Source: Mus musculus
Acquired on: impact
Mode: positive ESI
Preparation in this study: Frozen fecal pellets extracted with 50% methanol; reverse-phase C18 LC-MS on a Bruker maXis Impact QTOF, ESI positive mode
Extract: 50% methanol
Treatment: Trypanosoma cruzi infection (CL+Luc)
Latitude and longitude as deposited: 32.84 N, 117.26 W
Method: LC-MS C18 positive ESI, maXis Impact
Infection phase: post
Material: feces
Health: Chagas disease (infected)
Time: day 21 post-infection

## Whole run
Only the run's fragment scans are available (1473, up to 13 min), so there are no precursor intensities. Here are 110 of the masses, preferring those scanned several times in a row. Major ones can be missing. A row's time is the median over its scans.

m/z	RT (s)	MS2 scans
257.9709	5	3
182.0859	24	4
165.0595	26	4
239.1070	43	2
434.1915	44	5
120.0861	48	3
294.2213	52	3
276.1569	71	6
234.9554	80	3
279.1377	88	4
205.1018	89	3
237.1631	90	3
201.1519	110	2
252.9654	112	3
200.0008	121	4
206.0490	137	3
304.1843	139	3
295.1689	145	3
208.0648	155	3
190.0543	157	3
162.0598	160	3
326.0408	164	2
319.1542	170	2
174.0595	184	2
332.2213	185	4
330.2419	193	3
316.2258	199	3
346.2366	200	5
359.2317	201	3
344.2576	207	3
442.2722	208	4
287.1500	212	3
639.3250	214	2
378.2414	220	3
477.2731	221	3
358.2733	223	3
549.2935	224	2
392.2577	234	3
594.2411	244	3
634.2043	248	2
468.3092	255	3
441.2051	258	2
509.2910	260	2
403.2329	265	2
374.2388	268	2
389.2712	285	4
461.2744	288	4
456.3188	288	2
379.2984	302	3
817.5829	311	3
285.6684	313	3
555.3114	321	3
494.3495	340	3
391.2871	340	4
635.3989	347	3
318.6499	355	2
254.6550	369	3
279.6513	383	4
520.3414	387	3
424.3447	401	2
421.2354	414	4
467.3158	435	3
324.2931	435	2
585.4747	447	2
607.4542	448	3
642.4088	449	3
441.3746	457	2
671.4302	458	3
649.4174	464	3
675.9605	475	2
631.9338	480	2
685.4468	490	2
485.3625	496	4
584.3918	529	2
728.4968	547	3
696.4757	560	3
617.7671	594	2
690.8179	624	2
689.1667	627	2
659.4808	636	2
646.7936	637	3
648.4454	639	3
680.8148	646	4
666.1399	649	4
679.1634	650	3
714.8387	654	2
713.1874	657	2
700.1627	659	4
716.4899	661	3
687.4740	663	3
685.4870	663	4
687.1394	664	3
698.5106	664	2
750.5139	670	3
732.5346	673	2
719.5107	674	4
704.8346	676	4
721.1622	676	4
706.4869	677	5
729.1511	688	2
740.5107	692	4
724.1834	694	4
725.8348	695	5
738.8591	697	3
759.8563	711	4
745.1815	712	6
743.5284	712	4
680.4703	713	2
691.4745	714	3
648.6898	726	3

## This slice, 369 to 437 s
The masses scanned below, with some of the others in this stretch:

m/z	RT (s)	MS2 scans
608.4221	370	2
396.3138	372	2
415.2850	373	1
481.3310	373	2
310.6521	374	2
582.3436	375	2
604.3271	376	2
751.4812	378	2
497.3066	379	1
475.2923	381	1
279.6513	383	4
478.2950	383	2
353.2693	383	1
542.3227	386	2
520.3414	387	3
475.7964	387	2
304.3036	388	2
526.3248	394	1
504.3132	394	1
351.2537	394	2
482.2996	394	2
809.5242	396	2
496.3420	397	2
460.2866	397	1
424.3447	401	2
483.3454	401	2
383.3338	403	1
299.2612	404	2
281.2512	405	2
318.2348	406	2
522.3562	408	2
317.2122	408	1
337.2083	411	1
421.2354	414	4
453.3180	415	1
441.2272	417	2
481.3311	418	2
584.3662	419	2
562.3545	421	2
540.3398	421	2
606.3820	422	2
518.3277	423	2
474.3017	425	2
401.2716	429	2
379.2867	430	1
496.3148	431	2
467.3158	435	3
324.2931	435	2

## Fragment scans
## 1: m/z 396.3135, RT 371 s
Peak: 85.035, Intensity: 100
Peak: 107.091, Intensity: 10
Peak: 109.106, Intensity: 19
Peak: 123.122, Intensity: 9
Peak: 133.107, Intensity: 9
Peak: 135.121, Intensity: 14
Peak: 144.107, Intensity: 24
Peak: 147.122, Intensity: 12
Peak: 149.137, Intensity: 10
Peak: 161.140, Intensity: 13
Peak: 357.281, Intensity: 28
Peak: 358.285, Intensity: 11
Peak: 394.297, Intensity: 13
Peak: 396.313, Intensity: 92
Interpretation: Tentative composition C23H42NO4+. Some main peaks are unassigned, so the spectrum may be mixed.

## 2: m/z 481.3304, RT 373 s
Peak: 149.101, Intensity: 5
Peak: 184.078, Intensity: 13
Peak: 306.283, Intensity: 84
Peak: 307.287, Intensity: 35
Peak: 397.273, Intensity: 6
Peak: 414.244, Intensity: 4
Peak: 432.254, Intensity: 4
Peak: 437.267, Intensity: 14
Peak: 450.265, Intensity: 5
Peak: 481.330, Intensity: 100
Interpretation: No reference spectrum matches. Tentative formulas, best first: C26H45N2O6+, score 0.20.

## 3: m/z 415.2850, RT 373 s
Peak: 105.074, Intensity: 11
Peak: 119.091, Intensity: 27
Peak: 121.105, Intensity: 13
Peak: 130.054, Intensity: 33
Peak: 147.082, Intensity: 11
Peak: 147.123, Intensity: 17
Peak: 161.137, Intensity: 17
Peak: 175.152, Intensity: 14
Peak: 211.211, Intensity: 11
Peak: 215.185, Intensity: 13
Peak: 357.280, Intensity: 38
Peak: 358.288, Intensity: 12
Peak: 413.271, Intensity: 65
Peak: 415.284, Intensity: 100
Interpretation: Tentative composition C24H40NaO4+. Some main peaks are unassigned, so the spectrum may be mixed.

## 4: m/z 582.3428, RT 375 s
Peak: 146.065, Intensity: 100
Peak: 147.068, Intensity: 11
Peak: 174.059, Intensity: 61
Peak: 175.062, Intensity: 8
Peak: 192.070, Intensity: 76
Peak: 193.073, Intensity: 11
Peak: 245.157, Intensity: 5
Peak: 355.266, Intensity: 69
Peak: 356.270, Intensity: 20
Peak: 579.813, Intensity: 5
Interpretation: The ion is C34H48NO7+. A better scan would help confirm this.

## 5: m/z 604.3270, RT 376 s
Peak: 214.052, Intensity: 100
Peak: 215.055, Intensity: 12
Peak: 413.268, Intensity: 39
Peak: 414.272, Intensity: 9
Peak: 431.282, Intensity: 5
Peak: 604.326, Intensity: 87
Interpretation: Tentative composition C34H47NNaO7+. (p = 0.64).
Structure candidates for C34H47NO7 [M+Na]+, most likely first:
- 23% CC(CCC(=O)O)C1CCC2C3C(O)CC4CC(OC(=O)CC5C(=O)Nc6ccccc65)CCC4(C)C3CC(O)C12C (in silico)
- 77% something else
Peak formulas, by exact mass:
- 214.052 C12H8NO3+
- 604.326 C34H47NNaO7+ precursor

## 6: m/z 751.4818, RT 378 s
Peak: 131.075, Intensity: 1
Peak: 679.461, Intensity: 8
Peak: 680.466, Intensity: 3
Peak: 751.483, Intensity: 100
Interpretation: Tentative composition C36H72NaO14+. This ion alone may not settle the call. (p = 0.76)

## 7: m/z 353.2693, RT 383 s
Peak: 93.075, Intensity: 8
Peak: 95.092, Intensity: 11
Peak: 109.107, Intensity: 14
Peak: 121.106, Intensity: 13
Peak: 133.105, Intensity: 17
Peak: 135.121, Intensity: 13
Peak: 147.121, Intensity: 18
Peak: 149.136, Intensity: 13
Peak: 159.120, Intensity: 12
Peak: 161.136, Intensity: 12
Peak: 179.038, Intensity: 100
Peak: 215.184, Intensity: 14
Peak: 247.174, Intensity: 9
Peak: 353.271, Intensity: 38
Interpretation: Tentative composition C21H37O4+. A better scan would help confirm this. Some main peaks are unassigned, so the spectrum may be mixed.

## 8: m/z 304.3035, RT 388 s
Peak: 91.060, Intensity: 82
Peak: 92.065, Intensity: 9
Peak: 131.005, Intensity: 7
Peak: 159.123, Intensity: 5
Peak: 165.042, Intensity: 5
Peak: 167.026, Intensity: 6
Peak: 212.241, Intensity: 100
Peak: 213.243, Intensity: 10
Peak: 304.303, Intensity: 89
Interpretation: Tentative composition C21H38N+. A better scan would help confirm this. Some main peaks are unassigned, so the spectrum may be mixed.

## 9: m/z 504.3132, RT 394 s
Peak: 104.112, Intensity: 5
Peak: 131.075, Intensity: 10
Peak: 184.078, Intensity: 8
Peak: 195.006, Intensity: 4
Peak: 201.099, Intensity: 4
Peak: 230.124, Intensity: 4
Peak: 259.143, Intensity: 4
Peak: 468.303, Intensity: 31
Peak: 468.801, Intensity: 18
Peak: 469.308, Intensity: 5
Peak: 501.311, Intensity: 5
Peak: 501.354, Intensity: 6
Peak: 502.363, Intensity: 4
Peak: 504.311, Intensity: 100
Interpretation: Tentative composition C25H47NO7P+. May be an in-source fragment.

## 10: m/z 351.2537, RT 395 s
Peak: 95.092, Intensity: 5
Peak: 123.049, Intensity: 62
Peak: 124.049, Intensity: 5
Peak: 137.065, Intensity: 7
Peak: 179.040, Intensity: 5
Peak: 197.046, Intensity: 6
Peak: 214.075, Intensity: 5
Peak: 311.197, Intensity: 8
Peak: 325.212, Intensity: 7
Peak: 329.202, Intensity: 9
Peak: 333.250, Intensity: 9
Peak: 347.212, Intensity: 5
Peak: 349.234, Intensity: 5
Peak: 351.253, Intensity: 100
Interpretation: The ion is C19H36NaO4+. This ion alone may not settle the call.

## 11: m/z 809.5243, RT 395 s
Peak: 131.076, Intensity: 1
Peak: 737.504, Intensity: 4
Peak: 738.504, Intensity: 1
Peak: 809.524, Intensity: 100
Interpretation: Likely formula C39H78O15 ([M+Na]+, ion C39H78NaO15+). This ion alone may not settle the call. (p = 0.70)

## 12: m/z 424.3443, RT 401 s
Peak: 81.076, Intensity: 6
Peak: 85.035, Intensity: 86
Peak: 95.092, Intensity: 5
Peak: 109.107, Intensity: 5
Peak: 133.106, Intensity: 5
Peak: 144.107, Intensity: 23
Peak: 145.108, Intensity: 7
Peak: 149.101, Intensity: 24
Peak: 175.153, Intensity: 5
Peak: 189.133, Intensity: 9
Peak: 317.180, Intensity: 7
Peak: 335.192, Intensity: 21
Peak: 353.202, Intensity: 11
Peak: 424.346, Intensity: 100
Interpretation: Tentative composition C25H46NO4+. A better scan would help confirm this. Some main peaks are unassigned, so the spectrum may be mixed.

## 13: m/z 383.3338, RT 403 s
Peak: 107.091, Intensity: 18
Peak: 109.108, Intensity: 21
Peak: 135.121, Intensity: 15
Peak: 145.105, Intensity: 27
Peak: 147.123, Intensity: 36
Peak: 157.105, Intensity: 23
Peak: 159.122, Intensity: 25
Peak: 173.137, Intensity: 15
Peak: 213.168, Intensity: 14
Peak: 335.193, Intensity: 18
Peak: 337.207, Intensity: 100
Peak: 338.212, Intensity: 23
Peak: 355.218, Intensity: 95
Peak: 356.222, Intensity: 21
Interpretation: Tentative composition C27H43O+. A better scan would help confirm this. Some main peaks are unassigned, so the spectrum may be mixed.

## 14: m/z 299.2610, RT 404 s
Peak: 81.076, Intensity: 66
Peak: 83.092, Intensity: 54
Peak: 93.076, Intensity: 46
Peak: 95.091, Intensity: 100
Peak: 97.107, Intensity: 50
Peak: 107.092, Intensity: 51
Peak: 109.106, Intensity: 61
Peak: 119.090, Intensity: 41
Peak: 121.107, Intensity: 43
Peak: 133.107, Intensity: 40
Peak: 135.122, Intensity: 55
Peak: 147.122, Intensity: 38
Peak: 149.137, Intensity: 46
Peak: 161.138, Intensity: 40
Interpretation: Tentative composition C18H35O3+. This ion alone may not settle the call. Some main peaks are unassigned, so the spectrum may be mixed.

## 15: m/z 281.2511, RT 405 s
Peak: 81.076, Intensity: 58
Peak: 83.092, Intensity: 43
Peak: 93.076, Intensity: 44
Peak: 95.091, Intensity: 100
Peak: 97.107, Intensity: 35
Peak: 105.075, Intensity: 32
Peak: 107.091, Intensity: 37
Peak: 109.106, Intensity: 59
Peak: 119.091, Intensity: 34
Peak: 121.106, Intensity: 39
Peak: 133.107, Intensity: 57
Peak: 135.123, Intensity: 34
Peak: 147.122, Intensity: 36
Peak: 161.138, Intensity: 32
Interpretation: The ion is C18H33O2+. Some main peaks are unassigned, so the spectrum may be mixed.

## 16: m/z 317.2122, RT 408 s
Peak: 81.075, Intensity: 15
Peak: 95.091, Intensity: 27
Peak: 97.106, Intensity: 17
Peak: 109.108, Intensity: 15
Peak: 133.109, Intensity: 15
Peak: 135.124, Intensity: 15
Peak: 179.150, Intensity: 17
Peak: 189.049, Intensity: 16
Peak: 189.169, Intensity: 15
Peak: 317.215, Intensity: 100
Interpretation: The ion is C20H29O3+. A better scan would help confirm this. Some main peaks are unassigned, so the spectrum may be mixed.

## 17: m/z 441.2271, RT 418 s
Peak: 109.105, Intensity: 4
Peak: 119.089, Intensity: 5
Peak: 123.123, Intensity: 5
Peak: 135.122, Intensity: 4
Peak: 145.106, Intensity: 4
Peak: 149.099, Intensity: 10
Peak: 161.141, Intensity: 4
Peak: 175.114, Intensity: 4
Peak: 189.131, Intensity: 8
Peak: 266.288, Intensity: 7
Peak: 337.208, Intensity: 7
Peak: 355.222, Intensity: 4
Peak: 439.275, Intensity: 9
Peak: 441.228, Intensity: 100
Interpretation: The ion is C24H34NaO6+. A better scan would help confirm this.

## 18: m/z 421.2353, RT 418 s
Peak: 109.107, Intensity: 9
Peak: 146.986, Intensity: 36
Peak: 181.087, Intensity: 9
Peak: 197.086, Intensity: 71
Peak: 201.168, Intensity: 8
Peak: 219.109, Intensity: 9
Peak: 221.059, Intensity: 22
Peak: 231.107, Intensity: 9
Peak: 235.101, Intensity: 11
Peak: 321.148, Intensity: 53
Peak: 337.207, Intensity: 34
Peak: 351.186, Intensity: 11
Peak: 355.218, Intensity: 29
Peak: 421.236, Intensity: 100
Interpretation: The ion is C18H39NaO7P+. A better scan would help confirm this.

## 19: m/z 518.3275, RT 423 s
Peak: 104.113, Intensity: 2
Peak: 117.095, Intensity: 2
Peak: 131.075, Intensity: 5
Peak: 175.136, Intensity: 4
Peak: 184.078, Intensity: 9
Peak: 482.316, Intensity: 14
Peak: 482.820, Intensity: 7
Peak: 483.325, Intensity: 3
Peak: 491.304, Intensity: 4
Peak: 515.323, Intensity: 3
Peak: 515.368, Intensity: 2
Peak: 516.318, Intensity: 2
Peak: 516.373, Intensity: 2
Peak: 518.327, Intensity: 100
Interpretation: Tentative composition C26H49NO7P+. A better scan would help confirm this.

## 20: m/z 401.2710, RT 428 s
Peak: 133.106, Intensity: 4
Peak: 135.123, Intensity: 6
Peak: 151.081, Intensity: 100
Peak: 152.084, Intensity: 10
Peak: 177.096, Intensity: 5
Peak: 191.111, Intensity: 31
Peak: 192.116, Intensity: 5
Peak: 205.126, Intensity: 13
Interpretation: Tentative composition C25H37O4+. A better scan would help confirm this. Some main peaks are unassigned, so the spectrum may be mixed.

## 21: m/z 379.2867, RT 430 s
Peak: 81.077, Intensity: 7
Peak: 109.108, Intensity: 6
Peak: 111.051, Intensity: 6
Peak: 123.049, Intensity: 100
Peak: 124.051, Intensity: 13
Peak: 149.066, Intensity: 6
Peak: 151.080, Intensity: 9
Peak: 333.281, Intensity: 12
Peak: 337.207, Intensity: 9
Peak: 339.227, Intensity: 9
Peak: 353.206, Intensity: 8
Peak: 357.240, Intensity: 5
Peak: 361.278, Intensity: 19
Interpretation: Tentative composition C23H39O4+. A better scan would help confirm this. Some main peaks are unassigned, so the spectrum may be mixed.

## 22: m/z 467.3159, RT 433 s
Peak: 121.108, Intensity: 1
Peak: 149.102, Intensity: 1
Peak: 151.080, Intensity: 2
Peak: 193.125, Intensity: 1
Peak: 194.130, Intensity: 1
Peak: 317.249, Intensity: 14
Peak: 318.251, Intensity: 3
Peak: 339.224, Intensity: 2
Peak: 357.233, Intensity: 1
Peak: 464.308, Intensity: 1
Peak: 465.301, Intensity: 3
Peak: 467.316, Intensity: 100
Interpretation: Tentative composition C28H44NaO4+. A better scan would help confirm this. (p = 0.79).
Peak formulas, by exact mass:
- 193.125 C12H17O2+
- 467.316 C28H44NaO4+ precursor

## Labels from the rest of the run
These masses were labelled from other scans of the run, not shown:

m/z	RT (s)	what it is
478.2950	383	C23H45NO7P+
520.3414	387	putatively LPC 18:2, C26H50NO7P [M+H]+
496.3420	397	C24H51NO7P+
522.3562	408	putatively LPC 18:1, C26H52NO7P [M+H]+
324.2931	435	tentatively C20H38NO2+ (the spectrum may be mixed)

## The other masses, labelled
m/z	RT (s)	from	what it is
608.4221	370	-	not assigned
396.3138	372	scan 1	tentatively C23H42NO4+ (the spectrum may be mixed)
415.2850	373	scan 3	tentatively C24H40NaO4+ (the spectrum may be mixed)
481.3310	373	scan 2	not assigned
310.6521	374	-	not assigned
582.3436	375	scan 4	probably C34H48NO7+
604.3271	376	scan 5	tentatively C34H47NNaO7+
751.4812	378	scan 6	tentatively C36H72NaO14+
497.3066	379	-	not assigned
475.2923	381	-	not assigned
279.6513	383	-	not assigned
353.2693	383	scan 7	tentatively C21H37O4+ (the spectrum may be mixed)
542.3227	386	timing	probably [M+Na]+ of the molecule that gives 520.3414 (putatively LPC 18:2)
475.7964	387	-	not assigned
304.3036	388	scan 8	tentatively C21H38N+ (the spectrum may be mixed)
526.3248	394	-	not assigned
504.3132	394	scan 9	tentatively C25H47NO7P+
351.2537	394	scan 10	probably C19H36NaO4+
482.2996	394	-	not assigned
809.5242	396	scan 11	probably C39H78O15 [M+Na]+
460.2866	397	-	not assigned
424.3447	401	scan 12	tentatively C25H46NO4+ (the spectrum may be mixed)
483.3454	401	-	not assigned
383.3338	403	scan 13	tentatively C27H43O+ (the spectrum may be mixed)
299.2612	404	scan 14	tentatively C18H35O3+ (the spectrum may be mixed)
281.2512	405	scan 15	probably C18H33O2+ (the spectrum may be mixed)
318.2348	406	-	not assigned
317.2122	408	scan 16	probably C20H29O3+ (the spectrum may be mixed)
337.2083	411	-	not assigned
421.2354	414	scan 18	probably C18H39NaO7P+
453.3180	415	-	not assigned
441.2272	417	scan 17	probably C24H34NaO6+
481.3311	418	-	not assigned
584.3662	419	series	probably a PEG-type polymer or detergent, one of a series with steps of C2H4O
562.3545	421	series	probably a PEG-type polymer or detergent, one of a series with steps of C2H4O
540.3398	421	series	probably a PEG-type polymer or detergent, one of a series with steps of C2H4O
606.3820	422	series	probably a PEG-type polymer or detergent, one of a series with steps of C2H4O
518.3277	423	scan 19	tentatively C26H49NO7P+, in a PEG-type series, so probably a contaminant
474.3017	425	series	probably a PEG-type polymer or detergent, one of a series with steps of C2H4O
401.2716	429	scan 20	tentatively C25H37O4+ (the spectrum may be mixed)
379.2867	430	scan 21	tentatively C23H39O4+ (the spectrum may be mixed)
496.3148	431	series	probably a PEG-type polymer or detergent, one of a series with steps of C2H4O
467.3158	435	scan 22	tentatively C28H44NaO4+

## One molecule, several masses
- At 387 s, 2 masses probably come from one molecule, putatively LPC 18:2 (C26H50NO7P): 520.3414 [M+H]+ and 542.3227 [M+Na]+.